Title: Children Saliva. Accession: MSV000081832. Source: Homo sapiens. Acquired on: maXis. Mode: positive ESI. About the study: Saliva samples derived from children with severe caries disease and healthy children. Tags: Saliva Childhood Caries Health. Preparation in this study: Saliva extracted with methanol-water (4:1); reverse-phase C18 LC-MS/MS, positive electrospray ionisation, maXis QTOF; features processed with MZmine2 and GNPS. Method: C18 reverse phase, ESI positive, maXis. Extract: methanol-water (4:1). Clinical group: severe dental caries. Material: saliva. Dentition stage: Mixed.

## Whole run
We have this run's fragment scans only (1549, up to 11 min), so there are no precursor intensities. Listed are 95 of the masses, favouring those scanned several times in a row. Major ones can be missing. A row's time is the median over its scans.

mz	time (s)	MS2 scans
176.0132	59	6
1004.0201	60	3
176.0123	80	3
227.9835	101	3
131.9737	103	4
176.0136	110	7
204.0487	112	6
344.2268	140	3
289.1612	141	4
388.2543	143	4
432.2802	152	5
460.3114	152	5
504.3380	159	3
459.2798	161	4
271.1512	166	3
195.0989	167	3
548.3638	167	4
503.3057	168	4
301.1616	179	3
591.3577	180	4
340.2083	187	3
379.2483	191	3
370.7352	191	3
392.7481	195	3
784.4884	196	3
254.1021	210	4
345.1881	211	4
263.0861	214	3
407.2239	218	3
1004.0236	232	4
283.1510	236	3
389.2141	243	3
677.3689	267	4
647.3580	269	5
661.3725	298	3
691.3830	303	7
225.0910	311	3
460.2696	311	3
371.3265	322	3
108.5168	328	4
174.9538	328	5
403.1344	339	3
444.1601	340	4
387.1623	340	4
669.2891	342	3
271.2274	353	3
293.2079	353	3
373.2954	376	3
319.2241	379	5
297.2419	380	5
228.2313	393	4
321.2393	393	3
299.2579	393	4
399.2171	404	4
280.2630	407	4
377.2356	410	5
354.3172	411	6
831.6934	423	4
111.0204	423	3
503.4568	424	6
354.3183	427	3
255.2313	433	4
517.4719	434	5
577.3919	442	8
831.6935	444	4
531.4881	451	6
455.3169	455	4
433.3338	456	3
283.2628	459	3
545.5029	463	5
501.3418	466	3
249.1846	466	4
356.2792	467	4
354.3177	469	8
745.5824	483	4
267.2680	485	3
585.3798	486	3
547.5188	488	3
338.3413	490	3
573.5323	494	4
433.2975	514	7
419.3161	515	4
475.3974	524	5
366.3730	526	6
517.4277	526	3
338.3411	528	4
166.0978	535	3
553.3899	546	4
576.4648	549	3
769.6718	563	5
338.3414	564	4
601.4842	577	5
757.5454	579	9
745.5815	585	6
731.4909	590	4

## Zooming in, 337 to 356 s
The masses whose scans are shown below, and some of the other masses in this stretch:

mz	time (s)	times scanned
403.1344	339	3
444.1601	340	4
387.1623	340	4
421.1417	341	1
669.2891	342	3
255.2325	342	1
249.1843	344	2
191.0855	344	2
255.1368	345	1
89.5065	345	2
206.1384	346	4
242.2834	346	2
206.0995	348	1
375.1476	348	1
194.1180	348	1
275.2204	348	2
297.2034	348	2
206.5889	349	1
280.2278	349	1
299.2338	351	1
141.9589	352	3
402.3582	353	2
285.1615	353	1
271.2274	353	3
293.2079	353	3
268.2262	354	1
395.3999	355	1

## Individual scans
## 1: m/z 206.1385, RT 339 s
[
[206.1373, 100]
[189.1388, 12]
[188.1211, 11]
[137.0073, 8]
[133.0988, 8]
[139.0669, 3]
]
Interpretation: Best ion formula, uncertain: C9H20NO4+.

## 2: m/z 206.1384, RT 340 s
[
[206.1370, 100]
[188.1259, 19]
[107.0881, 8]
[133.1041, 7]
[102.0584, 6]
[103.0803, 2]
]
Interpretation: Best ion formula, uncertain: C9H20NO4+.

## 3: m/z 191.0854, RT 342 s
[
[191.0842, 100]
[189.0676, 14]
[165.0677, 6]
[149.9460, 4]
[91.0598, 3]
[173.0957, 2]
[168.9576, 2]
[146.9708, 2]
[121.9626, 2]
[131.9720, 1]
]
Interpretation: Ion formula C15H11+; adduct and structure open. A better scan would help confirm this.

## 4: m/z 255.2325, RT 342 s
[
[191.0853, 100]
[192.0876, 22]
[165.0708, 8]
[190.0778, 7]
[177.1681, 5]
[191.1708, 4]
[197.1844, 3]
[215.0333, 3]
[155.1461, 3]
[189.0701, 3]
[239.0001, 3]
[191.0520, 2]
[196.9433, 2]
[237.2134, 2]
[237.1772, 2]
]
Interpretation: Best ion formula, uncertain: C16H31O2+. A better scan would help confirm this. Much of the strong signal is not assigned to this ion.

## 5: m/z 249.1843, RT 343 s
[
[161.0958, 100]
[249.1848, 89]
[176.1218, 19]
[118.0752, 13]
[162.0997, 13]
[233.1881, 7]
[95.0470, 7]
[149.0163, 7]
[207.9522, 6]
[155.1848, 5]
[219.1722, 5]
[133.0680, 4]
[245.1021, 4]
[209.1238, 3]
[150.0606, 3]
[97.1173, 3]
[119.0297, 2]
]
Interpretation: C16H25O2+; most likely C16H24O2 as [M+H]+. No structure assigned. A better scan would help confirm this.
Peaks: m/z 161.0958 C11H13O+ (C5H12O lost); m/z 249.1848 C16H25O2+ (precursor)

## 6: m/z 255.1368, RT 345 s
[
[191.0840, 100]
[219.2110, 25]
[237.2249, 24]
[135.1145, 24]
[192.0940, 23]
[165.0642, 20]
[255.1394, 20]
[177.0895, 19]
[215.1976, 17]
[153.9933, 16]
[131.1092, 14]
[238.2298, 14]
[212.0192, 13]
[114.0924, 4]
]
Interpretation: Best ion formula, uncertain: C17H19O2+. A better scan would help confirm this.

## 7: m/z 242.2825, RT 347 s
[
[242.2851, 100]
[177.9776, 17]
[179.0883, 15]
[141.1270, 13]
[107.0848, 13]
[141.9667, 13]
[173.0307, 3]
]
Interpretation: Best ion formula, uncertain: C16H36N+. A better scan would help confirm this.

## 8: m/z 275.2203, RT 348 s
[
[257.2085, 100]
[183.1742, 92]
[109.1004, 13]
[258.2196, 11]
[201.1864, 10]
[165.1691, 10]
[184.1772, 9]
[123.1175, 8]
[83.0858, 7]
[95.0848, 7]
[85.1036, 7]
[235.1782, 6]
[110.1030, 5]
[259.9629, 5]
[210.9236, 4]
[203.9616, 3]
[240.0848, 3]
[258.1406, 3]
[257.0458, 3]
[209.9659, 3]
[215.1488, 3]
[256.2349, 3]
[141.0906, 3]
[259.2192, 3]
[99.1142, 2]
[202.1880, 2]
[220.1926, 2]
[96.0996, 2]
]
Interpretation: Ion formula C15H31O4+; adduct and structure open. A better scan would help confirm this.
Peaks: m/z 83.0858 C6H11+; m/z 95.0848 C7H11+; m/z 109.1004 C8H13+; m/z 123.1175 C9H15+; m/z 183.1742 C12H23O+ (C3H8O3 lost)

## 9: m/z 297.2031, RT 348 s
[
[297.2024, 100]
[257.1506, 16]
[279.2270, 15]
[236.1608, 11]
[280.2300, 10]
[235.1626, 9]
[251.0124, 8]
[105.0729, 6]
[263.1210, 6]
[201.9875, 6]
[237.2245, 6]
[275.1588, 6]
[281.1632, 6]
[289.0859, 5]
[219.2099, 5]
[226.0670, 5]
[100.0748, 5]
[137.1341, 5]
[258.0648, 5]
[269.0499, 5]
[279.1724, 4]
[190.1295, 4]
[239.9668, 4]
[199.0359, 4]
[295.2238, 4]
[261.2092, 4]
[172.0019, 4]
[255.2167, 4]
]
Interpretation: Ion formula C15H30NaO4+; adduct and structure open. Another ion of the same compound would help confirm this.

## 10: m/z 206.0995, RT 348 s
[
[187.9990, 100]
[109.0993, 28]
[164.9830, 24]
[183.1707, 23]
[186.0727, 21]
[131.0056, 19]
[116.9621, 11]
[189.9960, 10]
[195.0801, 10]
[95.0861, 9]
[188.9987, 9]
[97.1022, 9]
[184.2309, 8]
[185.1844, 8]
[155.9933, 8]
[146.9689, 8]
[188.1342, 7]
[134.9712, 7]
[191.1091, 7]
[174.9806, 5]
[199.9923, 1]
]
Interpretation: By mass alone: 95.0861 C7H11+.

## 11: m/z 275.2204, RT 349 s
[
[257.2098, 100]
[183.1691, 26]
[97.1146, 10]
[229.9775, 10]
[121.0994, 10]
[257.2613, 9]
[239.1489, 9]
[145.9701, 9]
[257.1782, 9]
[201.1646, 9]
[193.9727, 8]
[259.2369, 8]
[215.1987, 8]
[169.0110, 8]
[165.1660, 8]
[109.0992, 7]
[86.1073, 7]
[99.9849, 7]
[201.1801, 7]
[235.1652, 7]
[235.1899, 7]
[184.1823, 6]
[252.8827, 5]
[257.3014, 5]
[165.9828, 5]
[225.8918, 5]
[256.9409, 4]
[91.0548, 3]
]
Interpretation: Tentatively the lipid MG 12:0 (C15H30O4, [M+H]+).
Peaks: m/z 235.1899 C12H27O4+ (C3H4 lost); m/z 257.2098 C15H29O3+ (H2O lost)

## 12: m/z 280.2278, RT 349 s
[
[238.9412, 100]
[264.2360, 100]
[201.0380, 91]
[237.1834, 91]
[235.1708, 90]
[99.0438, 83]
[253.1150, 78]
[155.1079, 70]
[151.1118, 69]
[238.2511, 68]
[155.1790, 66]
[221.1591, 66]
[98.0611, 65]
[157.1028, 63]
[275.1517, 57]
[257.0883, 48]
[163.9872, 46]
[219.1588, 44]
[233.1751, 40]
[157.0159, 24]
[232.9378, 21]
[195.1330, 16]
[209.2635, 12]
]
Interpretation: Best ion formula, uncertain: C17H30NO2+.

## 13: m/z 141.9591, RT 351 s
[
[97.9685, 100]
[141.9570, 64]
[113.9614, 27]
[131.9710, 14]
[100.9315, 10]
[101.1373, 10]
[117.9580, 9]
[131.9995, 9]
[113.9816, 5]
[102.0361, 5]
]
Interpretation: Reads as inorganic or metal-containing ion.

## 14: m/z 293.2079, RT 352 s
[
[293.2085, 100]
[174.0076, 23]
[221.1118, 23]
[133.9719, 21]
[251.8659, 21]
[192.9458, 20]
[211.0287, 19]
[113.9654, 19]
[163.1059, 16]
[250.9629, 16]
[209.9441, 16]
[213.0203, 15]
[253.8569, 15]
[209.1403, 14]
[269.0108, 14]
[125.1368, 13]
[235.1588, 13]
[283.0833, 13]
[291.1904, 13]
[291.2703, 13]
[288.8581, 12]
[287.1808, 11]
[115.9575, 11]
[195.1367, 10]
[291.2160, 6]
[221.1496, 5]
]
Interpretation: Best ion formula, uncertain: C16H30NaO3+. Another ion of the same compound would help confirm this. Much of the strong signal is not assigned to this ion.

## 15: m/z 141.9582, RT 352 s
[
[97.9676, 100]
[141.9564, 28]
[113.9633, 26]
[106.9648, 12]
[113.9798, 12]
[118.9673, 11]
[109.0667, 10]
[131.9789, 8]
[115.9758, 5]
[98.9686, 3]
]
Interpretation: Reads as inorganic or metal-containing ion.

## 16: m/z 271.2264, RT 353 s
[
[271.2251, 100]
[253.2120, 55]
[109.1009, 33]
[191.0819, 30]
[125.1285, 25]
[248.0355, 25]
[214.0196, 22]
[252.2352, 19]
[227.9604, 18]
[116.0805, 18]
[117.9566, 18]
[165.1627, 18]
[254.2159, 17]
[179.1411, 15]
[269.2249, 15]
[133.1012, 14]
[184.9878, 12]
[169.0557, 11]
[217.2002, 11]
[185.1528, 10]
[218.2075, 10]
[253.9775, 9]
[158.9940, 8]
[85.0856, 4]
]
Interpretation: Best ion formula, uncertain: C16H31O3+. A better scan would help confirm this.

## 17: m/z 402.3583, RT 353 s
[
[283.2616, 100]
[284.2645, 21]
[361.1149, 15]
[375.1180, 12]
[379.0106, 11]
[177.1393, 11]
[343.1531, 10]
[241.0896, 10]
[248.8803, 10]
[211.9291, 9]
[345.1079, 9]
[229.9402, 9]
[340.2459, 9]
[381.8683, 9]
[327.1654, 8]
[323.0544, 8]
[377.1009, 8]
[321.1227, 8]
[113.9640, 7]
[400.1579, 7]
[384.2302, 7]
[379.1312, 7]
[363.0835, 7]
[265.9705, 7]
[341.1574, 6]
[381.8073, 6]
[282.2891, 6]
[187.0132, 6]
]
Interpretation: Ranked ion formulas (unconfirmed): C23H48NO4+ 0.15.

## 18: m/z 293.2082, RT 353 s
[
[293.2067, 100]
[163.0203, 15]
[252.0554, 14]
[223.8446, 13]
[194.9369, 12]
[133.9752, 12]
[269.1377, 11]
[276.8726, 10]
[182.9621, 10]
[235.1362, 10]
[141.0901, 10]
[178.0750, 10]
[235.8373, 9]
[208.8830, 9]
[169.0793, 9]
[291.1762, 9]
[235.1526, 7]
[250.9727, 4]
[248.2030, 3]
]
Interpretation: Best ion formula, uncertain: C16H30NaO3+. Another ion of the same compound would help confirm this.

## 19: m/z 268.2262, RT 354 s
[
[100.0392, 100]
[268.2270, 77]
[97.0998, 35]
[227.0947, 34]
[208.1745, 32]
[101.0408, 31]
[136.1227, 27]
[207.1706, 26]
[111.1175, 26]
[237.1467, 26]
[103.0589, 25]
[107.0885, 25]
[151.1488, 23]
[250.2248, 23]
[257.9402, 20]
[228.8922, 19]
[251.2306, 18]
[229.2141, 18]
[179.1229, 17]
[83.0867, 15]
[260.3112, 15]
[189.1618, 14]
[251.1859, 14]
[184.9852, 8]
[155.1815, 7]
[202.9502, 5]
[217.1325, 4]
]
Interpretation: Best ion formula, uncertain: C16H30NO2+.

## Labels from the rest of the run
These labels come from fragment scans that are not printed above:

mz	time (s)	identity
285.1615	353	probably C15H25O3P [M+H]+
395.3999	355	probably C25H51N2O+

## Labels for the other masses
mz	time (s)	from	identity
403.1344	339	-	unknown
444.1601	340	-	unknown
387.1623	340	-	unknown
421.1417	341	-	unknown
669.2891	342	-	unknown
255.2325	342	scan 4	tentatively C16H31O2+ (the spectrum may be mixed)
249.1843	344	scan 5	probably C16H24O2 [M+H]+
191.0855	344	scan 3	probably C15H11+
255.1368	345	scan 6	tentatively C17H19O2+
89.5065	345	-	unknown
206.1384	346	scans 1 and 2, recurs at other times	tentatively C9H20NO4+ (perhaps background, or a peak's tail)
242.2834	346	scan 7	tentatively C16H36N+
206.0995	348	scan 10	unknown
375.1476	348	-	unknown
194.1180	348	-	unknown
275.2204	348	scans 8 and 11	tentatively MG 12:0, C15H30O4 [M+H]+
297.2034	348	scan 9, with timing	probably [M+Na]+ of the molecule that gives 275.2204 (tentatively MG 12:0)
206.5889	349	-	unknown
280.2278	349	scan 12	tentatively C17H30NO2+
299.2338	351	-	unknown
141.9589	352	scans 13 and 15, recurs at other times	probably an inorganic or metal-containing ion (perhaps background, or a peak's tail)
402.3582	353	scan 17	unknown
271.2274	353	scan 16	tentatively C16H31O3+
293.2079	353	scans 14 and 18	tentatively C16H30NaO3+ (the spectrum may be mixed)
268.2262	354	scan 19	tentatively C16H30NO2+

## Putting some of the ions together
- At 348 s, 2 masses probably come from one molecule, tentatively MG 12:0 (C15H30O4): 275.2204 [M+H]+ and 297.2034 [M+Na]+.